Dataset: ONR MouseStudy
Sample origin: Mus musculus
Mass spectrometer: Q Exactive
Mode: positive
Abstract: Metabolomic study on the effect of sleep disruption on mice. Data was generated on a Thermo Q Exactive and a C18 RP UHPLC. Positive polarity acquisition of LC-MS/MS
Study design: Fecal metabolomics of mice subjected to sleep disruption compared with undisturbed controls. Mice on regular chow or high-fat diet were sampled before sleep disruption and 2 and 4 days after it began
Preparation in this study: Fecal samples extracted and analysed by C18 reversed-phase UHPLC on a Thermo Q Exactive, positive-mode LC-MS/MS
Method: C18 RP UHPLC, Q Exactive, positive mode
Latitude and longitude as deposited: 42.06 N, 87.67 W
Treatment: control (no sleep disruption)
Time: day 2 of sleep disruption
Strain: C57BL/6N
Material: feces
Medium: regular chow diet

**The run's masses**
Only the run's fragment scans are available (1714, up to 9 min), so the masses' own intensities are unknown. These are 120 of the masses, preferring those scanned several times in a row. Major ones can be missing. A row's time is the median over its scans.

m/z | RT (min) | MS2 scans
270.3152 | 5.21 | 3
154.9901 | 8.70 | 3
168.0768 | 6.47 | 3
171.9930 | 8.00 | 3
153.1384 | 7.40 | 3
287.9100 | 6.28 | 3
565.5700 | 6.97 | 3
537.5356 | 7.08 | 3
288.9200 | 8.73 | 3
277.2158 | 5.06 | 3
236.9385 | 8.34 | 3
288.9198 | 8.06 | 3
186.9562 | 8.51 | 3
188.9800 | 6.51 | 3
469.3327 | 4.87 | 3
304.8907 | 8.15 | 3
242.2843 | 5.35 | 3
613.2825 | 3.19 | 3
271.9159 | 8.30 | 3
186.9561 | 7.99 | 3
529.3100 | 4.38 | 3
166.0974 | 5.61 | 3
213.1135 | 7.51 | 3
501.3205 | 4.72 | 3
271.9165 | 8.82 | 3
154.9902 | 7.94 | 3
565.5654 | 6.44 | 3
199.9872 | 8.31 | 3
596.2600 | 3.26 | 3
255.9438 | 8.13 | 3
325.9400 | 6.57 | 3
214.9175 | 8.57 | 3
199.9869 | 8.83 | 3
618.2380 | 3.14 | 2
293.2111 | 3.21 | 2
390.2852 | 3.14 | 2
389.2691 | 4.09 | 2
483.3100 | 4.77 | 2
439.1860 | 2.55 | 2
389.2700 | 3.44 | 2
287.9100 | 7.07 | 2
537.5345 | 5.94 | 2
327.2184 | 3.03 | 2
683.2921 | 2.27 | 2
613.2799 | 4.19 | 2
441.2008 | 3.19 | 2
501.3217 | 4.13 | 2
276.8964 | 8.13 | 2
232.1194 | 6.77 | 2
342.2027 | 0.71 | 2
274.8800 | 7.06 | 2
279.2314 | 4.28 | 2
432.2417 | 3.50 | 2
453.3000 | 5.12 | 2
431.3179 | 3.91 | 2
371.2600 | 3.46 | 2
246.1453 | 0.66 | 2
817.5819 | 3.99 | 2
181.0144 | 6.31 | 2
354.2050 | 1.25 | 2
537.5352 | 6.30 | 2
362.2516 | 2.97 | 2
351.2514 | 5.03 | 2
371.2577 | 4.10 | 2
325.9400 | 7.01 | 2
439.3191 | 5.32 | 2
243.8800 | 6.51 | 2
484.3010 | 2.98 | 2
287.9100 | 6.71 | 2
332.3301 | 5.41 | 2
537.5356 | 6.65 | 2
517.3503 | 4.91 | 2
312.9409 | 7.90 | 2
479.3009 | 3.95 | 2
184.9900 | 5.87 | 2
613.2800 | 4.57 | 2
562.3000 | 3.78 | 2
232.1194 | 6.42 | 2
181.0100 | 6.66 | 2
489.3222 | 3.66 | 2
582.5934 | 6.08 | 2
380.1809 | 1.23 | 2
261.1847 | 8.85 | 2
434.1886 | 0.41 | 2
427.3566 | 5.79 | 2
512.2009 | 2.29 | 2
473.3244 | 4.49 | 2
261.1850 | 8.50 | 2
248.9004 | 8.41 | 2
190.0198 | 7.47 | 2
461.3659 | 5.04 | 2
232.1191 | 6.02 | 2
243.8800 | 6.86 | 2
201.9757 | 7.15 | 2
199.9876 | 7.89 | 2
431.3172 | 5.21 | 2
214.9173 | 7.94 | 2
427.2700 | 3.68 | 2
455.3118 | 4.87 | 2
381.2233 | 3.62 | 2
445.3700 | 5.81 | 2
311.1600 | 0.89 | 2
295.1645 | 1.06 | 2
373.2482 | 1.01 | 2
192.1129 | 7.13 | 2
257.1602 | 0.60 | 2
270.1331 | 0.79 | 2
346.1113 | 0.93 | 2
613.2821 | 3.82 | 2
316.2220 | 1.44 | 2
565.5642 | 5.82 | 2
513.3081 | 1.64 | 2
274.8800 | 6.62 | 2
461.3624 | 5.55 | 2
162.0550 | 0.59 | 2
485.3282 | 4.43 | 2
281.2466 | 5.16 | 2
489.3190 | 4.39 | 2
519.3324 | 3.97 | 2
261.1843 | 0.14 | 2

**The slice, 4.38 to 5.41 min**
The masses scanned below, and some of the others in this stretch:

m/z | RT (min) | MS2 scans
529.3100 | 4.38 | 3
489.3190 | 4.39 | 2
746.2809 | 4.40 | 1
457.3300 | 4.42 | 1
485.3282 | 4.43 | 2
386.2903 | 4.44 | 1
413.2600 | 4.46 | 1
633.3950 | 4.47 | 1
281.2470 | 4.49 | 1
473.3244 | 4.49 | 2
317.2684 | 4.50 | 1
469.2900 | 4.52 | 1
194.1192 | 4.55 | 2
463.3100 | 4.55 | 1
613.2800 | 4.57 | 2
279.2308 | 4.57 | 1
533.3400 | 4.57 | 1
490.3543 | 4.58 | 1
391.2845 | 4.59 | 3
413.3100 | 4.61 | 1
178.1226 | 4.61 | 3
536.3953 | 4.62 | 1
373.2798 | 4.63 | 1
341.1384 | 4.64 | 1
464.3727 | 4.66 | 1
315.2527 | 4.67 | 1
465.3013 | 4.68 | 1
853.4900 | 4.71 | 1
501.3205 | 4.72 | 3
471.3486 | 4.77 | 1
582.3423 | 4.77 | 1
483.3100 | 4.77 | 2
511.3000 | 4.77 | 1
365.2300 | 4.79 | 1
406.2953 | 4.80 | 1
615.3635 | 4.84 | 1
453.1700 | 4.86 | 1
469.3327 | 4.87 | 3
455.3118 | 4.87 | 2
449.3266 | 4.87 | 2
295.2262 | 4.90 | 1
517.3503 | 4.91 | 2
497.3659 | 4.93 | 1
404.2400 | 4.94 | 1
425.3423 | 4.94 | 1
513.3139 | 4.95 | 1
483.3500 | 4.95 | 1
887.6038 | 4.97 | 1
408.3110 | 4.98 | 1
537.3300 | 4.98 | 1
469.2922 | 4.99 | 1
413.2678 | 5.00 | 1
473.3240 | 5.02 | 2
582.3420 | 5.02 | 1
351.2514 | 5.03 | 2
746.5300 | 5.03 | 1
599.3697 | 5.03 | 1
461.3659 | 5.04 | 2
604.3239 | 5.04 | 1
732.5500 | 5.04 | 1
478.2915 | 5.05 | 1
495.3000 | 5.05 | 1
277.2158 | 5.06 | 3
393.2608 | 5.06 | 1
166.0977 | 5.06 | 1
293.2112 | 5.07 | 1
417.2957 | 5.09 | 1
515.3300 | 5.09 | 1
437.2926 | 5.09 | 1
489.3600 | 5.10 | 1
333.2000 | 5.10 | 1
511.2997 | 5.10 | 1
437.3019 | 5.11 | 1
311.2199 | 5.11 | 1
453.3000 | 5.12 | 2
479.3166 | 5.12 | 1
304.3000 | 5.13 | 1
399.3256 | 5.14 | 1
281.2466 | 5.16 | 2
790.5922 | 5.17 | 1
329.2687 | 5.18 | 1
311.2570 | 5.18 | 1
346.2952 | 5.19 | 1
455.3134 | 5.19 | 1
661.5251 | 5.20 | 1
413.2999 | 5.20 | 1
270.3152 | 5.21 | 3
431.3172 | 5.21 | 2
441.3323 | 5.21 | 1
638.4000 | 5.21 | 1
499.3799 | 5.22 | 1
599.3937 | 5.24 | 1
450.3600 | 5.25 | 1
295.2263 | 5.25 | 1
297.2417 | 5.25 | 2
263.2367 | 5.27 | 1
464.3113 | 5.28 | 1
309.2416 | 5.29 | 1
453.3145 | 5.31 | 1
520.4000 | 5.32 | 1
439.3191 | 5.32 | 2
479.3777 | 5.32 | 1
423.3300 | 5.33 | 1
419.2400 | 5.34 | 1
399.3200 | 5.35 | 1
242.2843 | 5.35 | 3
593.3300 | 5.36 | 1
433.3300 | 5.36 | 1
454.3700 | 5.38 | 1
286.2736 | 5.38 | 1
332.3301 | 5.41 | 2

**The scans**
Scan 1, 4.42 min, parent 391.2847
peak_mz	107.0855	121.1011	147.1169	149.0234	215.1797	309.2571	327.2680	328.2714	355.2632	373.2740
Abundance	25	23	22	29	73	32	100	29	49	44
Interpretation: 12-Ketolithocholic acid, C24H38O4, [M+H]+, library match (level 2). SMILES CC(CCC(=O)O)C1CCC2C3CCC4CC(O)CCC4(C)C3CC(=O)C12C. (Lipids and lipid-like molecules / Steroids and steroid derivatives)

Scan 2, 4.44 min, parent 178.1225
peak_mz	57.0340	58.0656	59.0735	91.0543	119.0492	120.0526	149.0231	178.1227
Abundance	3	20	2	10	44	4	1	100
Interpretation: Composition C11H16NO+; not identified further. (p = 1.00). Likely class: Benzene and substituted derivatives.
Possible structures for C11H16NO [M]+ (probability): 0.34 (3-formylphenyl)methyl-trimethylazanium, C[N+](C)(C)Cc1cccc(C=O)c1; 0.27 (2-formylphenyl)methyl-trimethylazanium, C[N+](C)(C)Cc1ccccc1C=O; 0.16 trimethyl(phenacyl)azanium, C[N+](C)(C)CC(=O)c1ccccc1; 0.04 (4-formylphenyl)methyl-trimethylazanium, C[N+](C)(C)Cc1ccc(C=O)cc1; 0.19 none of these

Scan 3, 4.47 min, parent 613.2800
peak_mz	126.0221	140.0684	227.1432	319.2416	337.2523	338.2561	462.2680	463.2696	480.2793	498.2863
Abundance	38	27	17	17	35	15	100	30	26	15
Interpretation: Tentatively 3-Sulfocholyltaurine, CC(CCC(=O)NCCS(=O)(=O)O)C1CCC2C3C(O)CC4CC(OS(=O)(=O)O)CCC4(C)C3CC(O)C12C or a related isomer (C26H45NO10S2, [M+NH4]+). (p = 0.52). Likely class: Steroids and steroid derivatives.
Possible structures for C26H45NO10S2 [M+NH4]+ (probability): 0.28 3-Sulfocholyltaurine, CC(CCC(=O)NCCS(=O)(=O)O)C1CCC2C3C(O)CC4CC(OS(=O)(=O)O)CCC4(C)C3CC(O)C12C; 0.14 CC(CCC(=O)NCCS(=O)(=O)O)C1CCC2C3C(OS(=O)(=O)O)CC4CC(O)CCC4(C)C3CC(O)C12C; 0.03 CC(CCC(=O)NCCS(=O)(=O)O)C1CCC2C3C(O)CC4CC(O)CCC4(C)C3CC(OS(=O)(=O)O)C12C (in silico); 0.55 none of these

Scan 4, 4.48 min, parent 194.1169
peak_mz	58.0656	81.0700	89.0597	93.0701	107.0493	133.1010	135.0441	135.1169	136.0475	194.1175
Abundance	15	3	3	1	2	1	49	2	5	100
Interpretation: Composition C11H16NO2+; not identified further. (p = 1.00).
Possible structures for C11H16NO2 [M]+ (probability): 0.15 (4-carboxyphenyl)methyl-trimethylazanium, C[N+](C)(C)Cc1ccc(C(=O)O)cc1; 0.85 none of these

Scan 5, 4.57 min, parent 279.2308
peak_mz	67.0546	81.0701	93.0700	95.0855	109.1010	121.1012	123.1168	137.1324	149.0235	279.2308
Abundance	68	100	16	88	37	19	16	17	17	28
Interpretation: Composition C18H31O2+; not identified further. (p = 1.00) Likely class: Fatty Acyls.

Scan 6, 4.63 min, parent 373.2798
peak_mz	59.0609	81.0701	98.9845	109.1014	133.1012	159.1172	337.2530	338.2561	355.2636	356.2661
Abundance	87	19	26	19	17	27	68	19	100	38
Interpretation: Small ions: 159.1172 C12H15+, 133.1012 C10H13+, 109.1014 C8H13+, 81.0701 C6H9+, 59.0609 C2H7N2+.

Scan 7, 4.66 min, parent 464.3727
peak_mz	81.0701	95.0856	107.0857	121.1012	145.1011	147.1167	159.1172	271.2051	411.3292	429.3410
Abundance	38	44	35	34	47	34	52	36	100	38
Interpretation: Small ions: 159.1172 C12H15+, 145.1011 C11H13+, 107.0857 C8H11+, 95.0856 C7H11+, 81.0701 C6H9+.

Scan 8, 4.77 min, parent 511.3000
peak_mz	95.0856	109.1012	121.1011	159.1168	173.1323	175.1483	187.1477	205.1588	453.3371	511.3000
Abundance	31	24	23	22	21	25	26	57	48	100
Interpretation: Small ions: 173.1323 C13H17+, 159.1168 C12H15+, 121.1011 C9H13+, 109.1012 C8H13+, 95.0856 C7H11+.

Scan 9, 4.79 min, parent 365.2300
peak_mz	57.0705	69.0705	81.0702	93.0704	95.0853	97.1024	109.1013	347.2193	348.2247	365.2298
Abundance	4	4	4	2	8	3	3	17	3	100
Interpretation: Losses from the precursor: H2O to 347.2193. Best ion formula, uncertain: C19H34NaO5+. (p = 0.60)

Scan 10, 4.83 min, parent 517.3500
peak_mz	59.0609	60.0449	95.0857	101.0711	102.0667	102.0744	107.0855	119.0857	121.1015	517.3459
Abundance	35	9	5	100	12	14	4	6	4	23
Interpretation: Best ion formula, uncertain: C31H49O6+. This scan alone may not settle the call. Some main peaks are unassigned, so the spectrum may be mixed.

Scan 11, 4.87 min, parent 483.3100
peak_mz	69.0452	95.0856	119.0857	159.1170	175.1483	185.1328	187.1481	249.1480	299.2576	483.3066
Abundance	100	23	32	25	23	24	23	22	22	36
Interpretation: Likely formula C28H44O5 ([M+Na]+, ion C28H44NaO5+). (p = 0.72)

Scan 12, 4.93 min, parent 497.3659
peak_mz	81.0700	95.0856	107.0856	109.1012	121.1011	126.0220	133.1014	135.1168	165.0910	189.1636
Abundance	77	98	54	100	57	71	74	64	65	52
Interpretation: Precursor ion composition C32H49O4+; no structure assigned.

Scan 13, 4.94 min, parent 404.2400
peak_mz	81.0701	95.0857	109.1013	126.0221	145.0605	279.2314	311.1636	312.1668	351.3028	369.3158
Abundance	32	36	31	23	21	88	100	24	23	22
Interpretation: Small ions: 145.0605 C5H9N2O3+, 109.1013 C8H13+, 95.0857 C7H11+, 81.0701 C6H9+.

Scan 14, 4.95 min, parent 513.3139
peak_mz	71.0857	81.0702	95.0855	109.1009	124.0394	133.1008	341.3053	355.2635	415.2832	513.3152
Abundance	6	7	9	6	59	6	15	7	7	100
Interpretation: Small ions: 133.1008 C10H13+, 109.1009 C8H13+, 95.0855 C7H11+, 81.0702 C6H9+, 71.0857 C5H11+. Candidate ion formulas, none certain: C30H45N2O3S+ 0.08.

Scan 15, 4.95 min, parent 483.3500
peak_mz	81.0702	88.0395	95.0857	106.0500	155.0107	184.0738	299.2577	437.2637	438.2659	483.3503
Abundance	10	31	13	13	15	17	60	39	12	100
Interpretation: Small ions: 106.0500 C3H8NO3+, 95.0857 C7H11+, 88.0395 C3H6NO2+, 81.0702 C6H9+.

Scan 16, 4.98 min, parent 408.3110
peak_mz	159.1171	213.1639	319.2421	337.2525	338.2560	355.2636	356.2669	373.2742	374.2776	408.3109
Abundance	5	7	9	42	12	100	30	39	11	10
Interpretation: Losses from the precursor: H2O + NH3 to 373.2742. Tentatively 7alpha-hydroxy-3-oxo-5beta-cholan-24-oate, CC(CCC(=O)O)C1CCC2C3C(O)CC4CC(=O)CCC4(C)C3CCC12C or a related isomer (C24H38O4, [M+NH4]+). (p = 0.68). Likely class: Steroids and steroid derivatives.
Possible structures for C24H38O4 [M+NH4]+ (probability): 0.41 7alpha-hydroxy-3-oxo-5beta-cholan-24-oate, CC(CCC(=O)O)C1CCC2C3C(O)CC4CC(=O)CCC4(C)C3CCC12C; 0.24 12alpha-hydroxy-3-oxo-5beta-cholan-24-oate, CC(CCC(=O)O)C1CCC2C3CCC4CC(=O)CCC4(C)C3CC(O)C12C; 0.06 3beta-Hydroxy-11-oxo-5beta-cholan-24-oic Acid, CC(CCC(=O)O)C1CCC2C3CCC4CC(O)CCC4(C)C3C(=O)CC12C; 0.05 CC(CCC(=O)O)C1CCC2C3CC(=O)C4CC(O)CCC4(C)C3CCC12C; 0.24 none of these

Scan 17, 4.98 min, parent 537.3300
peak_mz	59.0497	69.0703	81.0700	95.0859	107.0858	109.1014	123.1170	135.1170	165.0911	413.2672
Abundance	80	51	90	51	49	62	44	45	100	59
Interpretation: Small ions: 109.1014 C8H13+, 95.0859 C7H11+, 81.0700 C6H9+, 69.0703 C5H9+, 59.0497 C3H7O+.

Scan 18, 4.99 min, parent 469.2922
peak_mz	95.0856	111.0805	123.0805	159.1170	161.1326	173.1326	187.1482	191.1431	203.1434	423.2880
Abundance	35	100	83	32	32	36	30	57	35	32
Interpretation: Losses from the precursor: CH2O2 to 423.2880. Likely formula C29H40O5 ([M+H]+, ion C29H41O5+). (p = 0.71)

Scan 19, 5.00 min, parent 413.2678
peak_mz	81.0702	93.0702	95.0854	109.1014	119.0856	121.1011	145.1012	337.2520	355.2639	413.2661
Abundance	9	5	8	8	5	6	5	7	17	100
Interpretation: Elutes with scan 16, and the two masses fit one molecule, C24H38O4, as [M+NH4]+ there and [M+Na]+ here. That would make the ion C24H38NaO4+.

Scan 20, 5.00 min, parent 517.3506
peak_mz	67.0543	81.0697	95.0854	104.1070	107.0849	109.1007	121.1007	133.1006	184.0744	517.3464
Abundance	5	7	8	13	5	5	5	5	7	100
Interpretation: Small ions: 121.1007 C9H13+, 104.1070 C5H14NO+, 95.0854 C7H11+, 81.0697 C6H9+, 67.0543 C5H7+.

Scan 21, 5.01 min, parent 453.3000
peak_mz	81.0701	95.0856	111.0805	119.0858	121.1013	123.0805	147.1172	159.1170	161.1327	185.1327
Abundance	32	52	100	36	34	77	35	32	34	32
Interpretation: Likely formula C29H40O4 ([M+H]+, ion C29H41O4+). (p = 0.83)

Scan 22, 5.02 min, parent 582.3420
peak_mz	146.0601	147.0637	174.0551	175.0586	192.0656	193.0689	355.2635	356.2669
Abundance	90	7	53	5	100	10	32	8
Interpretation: Likely formula C34H47NO7 ([M+H]+, ion C34H48NO7+). (p = 0.91). Likely class: Steroids and steroid derivatives. This scan alone may not settle the call.
Possible structures for C34H47NO7 [M+H]+ (probability): 0.15 CC(CCC(=O)O)C1CCC2C3C(O)CC4CC(OC(=O)CC5C(=O)Nc6ccccc65)CCC4(C)C3CC(O)C12C (in silico); 0.85 none of these

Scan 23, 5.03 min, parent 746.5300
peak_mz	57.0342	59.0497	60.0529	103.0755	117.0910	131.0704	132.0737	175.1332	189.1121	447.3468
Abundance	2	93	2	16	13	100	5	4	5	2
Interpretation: Likely formula C36H72O14 ([M+NH4]+, ion C36H76NO14+). (p = 0.94). Likely class: Organooxygen compounds.
Possible structures for C36H72O14 [M+NH4]+ (probability): 0.16 CC(O)COC(C)COC(C)COC(C)COC(C)COC(C)COC(C)COC(C)COC(C)COC(C)COC(C)COCCC(=O)O; 0.84 none of these

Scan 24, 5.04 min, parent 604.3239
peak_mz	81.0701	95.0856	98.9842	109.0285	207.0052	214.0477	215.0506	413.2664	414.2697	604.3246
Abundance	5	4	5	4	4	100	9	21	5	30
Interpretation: Comes out with scan 22, and the two masses fit one molecule, C34H47NO7, as [M+H]+ there and [M+Na]+ here. That would make the ion C34H47NNaO7+.
Possible structures for C34H47NO7 [M+Na]+ (probability): 0.14 CC(CCC(=O)O)C1CCC2C3C(O)CC4CC(OC(=O)CC5C(=O)Nc6ccccc65)CCC4(C)C3CC(O)C12C (in silico); 0.86 none of these

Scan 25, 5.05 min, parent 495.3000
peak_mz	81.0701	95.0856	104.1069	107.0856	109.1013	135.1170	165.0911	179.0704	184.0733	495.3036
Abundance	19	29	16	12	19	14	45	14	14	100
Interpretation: Small ions: 135.1170 C10H15+, 109.1013 C8H13+, 104.1069 C5H14NO+, 95.0856 C7H11+, 81.0701 C6H9+.

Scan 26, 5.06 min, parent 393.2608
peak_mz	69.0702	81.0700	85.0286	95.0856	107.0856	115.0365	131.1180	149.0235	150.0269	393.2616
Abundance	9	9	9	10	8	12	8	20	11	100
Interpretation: Likely formula C21H38O5 ([M+Na]+, ion C21H38NaO5+). (p = 0.90)

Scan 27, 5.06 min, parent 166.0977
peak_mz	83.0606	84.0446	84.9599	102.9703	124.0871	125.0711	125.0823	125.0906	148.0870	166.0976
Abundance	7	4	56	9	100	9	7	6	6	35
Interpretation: Losses from the precursor: C2H2O to 124.0871. Likely formula C8H11N3O ([M+H]+, ion C8H12N3O+). (p = 0.87).
Possible structures for C8H11N3O [M+H]+ (probability): 0.08 N-(2,4-diaminophenyl)acetamide, CC(=O)Nc1ccc(N)cc1N; 0.05 CC(=O)Nc1cnc(C)nc1C (in silico); 0.03 N-(2,5-dimethylpyrimidin-4-yl)acetamide, CC(=O)Nc1nc(C)ncc1C (in silico); 0.84 none of these

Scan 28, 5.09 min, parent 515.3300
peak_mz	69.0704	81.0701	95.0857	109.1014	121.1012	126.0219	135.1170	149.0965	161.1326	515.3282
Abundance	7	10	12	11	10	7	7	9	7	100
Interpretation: Small ions: 135.1170 C10H15+, 121.1012 C9H13+, 109.1014 C8H13+, 95.0857 C7H11+, 81.0701 C6H9+. Candidate ion formulas, none certain: C30H47N2O3S+ 0.13.

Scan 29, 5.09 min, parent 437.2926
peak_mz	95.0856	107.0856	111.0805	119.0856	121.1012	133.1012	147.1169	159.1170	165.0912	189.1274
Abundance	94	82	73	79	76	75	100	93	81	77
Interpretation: Small ions: 159.1170 C12H15+, 147.1169 C11H15+, 119.0856 C9H11+, 107.0856 C8H11+, 95.0856 C7H11+. Candidate ion formulas, none certain: C22H45O6S+ 0.17; C25H41O6+ 0.10.

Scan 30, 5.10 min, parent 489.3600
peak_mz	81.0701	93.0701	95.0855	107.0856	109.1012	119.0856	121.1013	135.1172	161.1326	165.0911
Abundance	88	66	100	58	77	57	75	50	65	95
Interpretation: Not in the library, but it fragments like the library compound (CC(=CCCC(C)C1CCC2(C)C3=CCC4C(C)(C)C(=O)CCC4(C)C3CCC12C)C(=O)O) offset by +34.0055 = +H2O2. Formula C30H48O5, [M+H]+. Likely change: two hydroxyls across a double bond. The formula is firmer than the structure.

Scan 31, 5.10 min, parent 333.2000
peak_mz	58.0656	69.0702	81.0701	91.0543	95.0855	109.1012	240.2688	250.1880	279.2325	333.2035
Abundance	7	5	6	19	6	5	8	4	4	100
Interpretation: Small ions: 109.1012 C8H13+, 95.0855 C7H11+, 91.0543 C7H7+, 81.0701 C6H9+, 58.0656 C3H8N+.

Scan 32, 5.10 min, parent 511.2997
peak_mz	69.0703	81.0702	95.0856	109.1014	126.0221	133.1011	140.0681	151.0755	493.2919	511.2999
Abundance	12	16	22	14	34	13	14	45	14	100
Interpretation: Losses from the precursor: H2O to 493.2919. Best ion formula, uncertain: C29H44NaO6+. This ion alone may not settle the call. (p = 0.76)

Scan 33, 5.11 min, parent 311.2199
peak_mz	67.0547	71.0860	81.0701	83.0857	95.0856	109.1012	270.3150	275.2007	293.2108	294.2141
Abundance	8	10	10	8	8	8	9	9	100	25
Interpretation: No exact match. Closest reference: FA 18:1;O2 ([M+H-H2O]+ 297.2424), shifted by +13.9793 (+O -H2). That gives C18H31O4+. The link is tentative.

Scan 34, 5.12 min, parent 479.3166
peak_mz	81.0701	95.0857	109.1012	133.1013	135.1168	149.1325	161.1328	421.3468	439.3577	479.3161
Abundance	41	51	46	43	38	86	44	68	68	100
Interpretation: Best ion formula, uncertain: C29H44NaO4+. This ion alone may not settle the call. (p = 0.84)

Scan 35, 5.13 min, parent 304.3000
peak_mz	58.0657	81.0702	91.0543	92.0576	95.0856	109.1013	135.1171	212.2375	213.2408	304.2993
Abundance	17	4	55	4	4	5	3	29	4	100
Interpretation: Likely Benzododecinium, CCCCCCCCCCCC[N+](C)(C)Cc1ccccc1 or a close isomer (C21H38N, [M]+). (p = 0.78) Likely class: Benzene and substituted derivatives.

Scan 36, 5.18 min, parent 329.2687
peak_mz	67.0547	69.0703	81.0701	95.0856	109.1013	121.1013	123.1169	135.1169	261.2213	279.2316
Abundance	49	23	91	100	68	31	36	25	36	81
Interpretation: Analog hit: FA 18:1;O methyl ester | [M+H-H2O]+ | delta +34.0055 | +H2O2. That gives C19H37O4+. The formula is firmer than the structure.

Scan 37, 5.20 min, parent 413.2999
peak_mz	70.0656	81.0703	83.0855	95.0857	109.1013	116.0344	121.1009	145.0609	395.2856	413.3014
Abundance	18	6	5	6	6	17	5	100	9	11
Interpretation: Level 4: C22H40N2O5 | [M+H]+.

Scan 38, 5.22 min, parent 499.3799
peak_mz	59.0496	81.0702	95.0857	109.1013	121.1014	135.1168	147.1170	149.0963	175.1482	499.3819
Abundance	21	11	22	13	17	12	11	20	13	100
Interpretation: Composition C32H51O4+; not identified further. (p = 1.00) Likely class: Prenol lipids.

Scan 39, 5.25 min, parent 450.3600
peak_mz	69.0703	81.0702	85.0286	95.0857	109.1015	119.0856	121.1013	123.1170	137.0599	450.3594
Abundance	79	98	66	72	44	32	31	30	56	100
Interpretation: Composition C27H48NO4+; not identified further. (p = 0.99)

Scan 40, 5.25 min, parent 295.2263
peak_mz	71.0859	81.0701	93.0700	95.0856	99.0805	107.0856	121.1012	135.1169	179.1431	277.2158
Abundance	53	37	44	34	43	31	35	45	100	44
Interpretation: FA 18:3;O, C18H30O3, [M+H]+ (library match). Compound class: fatty acid.

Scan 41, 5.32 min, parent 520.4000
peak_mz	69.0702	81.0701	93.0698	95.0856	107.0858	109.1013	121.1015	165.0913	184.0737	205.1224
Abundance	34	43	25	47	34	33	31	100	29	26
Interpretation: Best ion formula, uncertain: C31H54NO5+. (p = 0.70)

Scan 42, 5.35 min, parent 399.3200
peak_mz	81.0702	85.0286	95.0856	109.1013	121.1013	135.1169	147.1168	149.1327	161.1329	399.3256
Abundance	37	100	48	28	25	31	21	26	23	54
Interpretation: [M+H]+ of C22H42N2O4; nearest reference CCCCCCCCCCCCCCCCCC(=O)NC(CC(N)=O)C(=O)O, or a close isomer. Branching and double-bond position are not determined by this spectrum.

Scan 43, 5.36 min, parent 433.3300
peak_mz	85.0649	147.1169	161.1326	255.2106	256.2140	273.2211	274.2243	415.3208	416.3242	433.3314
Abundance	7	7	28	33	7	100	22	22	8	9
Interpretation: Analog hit: Tigogenin | CC1CCC2(OC1)OC1CC3C4CCC5CC(O)CCC5(C)C4CCC3(C)C1C2C | [M+H]+ | delta +15.9949 | +O. Formula C27H44O4, [M+H]+. The scaffold is a hypothesis.

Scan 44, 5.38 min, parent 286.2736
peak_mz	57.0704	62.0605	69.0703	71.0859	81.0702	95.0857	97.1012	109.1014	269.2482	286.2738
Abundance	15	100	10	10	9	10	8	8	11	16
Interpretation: Level 3: NAE 15:0 | C17H35NO2 | [M+H]+.

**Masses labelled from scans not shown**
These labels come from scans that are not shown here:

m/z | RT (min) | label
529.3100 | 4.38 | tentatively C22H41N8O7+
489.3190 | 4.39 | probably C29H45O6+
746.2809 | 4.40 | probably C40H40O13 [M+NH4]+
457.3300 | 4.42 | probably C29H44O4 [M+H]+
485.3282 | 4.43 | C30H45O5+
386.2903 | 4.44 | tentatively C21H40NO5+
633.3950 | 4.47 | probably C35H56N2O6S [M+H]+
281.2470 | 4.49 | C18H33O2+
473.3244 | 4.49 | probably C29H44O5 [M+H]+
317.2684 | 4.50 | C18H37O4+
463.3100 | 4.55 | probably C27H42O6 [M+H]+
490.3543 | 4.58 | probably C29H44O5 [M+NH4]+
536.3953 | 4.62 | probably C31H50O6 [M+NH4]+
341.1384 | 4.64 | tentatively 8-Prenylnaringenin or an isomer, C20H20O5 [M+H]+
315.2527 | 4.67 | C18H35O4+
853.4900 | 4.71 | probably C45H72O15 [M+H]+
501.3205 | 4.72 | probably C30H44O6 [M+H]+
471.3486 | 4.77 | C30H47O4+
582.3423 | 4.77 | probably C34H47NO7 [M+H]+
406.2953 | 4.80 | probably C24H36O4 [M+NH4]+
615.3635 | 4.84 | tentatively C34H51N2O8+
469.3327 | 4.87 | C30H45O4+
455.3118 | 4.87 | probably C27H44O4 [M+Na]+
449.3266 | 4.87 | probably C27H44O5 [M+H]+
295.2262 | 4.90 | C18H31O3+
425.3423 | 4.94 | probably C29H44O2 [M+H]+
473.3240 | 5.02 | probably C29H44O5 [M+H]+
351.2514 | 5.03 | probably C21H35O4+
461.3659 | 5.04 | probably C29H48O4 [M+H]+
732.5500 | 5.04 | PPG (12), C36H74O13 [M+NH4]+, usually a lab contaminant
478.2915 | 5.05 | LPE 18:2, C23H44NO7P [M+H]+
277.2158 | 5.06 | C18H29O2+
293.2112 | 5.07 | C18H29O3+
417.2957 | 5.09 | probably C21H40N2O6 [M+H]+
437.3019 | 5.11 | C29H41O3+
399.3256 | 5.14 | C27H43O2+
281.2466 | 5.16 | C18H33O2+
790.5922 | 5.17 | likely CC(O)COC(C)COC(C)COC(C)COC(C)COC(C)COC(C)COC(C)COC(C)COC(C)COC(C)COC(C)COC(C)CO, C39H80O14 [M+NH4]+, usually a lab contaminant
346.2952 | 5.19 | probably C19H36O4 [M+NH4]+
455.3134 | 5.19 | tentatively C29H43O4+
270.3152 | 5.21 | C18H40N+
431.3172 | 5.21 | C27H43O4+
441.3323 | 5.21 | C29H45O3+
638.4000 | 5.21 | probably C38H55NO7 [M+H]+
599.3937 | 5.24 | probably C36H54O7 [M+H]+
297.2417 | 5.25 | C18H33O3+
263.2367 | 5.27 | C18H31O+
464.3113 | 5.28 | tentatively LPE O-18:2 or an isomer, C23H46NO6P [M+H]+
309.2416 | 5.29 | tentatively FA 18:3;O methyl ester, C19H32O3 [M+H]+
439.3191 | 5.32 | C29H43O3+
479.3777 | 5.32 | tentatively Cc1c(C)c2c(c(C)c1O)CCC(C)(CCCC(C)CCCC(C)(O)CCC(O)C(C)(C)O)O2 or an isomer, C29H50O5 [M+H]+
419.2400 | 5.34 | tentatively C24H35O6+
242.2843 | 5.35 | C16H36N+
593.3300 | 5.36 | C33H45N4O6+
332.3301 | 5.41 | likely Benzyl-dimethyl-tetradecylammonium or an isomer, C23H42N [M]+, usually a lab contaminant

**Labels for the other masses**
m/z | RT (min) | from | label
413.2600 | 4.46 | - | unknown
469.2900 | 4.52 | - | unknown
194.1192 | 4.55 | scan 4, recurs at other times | C11H16NO2+ (perhaps background, or a peak's tail)
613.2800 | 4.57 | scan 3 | tentatively 3-Sulfocholyltaurine or an isomer, C26H45NO10S2 [M+NH4]+
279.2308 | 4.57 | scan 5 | C18H31O2+
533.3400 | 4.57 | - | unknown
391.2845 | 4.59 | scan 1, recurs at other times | putatively 12-Ketolithocholic acid, C24H38O4 [M+H]+ (perhaps background, or a peak's tail)
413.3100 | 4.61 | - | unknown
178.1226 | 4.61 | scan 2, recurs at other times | C11H16NO+ (perhaps background, or a peak's tail)
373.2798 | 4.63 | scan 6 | unknown
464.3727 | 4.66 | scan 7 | unknown
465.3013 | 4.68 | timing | probably [M+H-2H2O]+ of the molecule that gives 501.3205 (C30H44O6)
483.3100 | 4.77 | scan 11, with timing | probably C28H44O5 [M+Na]+, though it may just be [M+H-H2O]+ of the molecule that gives 501.3205 (C30H44O6)
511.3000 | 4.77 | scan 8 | unknown
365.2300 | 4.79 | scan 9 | tentatively C19H34NaO5+
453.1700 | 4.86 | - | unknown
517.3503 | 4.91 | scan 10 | tentatively C31H49O6+ (the spectrum may be mixed)
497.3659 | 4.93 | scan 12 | C32H49O4+
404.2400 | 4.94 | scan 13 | unknown
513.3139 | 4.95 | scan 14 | unknown
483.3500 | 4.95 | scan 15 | unknown
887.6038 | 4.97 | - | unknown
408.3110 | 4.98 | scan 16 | tentatively 7alpha-hydroxy-3-oxo-5beta-cholan-24-oate or an isomer, C24H38O4 [M+NH4]+
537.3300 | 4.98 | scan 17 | unknown
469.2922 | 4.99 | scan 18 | probably C29H40O5 [M+H]+
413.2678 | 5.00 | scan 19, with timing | probably [M+Na]+ of the molecule that gives 408.3110 (tentatively 7alpha-hydroxy-3-oxo-5beta-cholan-24-oate or an isomer)
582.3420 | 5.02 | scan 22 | probably C34H47NO7 [M+H]+
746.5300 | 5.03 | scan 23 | probably C36H72O14 [M+NH4]+
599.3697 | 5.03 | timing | probably [M+NH4]+ of the molecule that gives 582.3420 (C34H47NO7)
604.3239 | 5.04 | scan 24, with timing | probably [M+Na]+ of the molecule that gives 582.3420 (C34H47NO7)
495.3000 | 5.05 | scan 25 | unknown
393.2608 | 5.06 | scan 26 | probably C21H38O5 [M+Na]+
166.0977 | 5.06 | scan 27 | probably C8H11N3O [M+H]+
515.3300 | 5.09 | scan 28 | unknown
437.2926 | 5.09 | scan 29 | unknown
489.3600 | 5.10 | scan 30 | probably C30H48O5 [M+H]+
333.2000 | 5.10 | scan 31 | unknown
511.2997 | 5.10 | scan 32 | tentatively C29H44NaO6+
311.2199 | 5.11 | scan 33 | C18H31O4+
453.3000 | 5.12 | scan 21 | probably C29H40O4 [M+H]+
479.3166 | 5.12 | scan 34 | tentatively C29H44NaO4+
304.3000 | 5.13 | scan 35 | likely Benzododecinium or an isomer, C21H38N [M]+, usually a lab contaminant
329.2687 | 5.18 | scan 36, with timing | probably [M+H]+ of the molecule that gives 346.2952 (C19H36O4)
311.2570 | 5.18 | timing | probably [M+H-H2O]+ of the molecule that gives 346.2952 (C19H36O4)
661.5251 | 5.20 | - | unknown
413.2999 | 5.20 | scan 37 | probably C22H40N2O5 [M+H]+
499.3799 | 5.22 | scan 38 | C32H51O4+
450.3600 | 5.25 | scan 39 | C27H48NO4+
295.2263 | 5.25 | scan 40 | putatively FA 18:3;O, C18H30O3 [M+H]+
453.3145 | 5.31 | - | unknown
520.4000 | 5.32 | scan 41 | tentatively C31H54NO5+
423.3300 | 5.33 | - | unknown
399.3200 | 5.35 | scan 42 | tentatively CCCCCCCCCCCCCCCCCC(=O)NC(CC(N)=O)C(=O)O or an isomer, C22H42N2O4 [M+H]+
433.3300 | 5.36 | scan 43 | probably C27H44O4 [M+H]+
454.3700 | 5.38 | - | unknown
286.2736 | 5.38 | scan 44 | NAE 15:0, C17H35NO2 [M+H]+

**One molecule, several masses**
- At 4.72 min, 2 masses probably come from one molecule, C30H44O6: 501.3205 [M+H]+ and 465.3013 [M+H-2H2O]+.
- At 4.98 min, 2 masses probably come from one molecule, tentatively 7alpha-hydroxy-3-oxo-5beta-cholan-24-oate or an isomer (C24H38O4): 408.3110 [M+NH4]+ and 413.2678 [M+Na]+.
- At 5.02 min, 3 masses probably come from one molecule, C34H47NO7: 582.3420 [M+H]+, 604.3239 [M+Na]+ and 599.3697 [M+NH4]+.
- At 5.19 min, 3 masses probably come from one molecule, C19H36O4: 346.2952 [M+NH4]+, 329.2687 [M+H]+ and 311.2570 [M+H-H2O]+.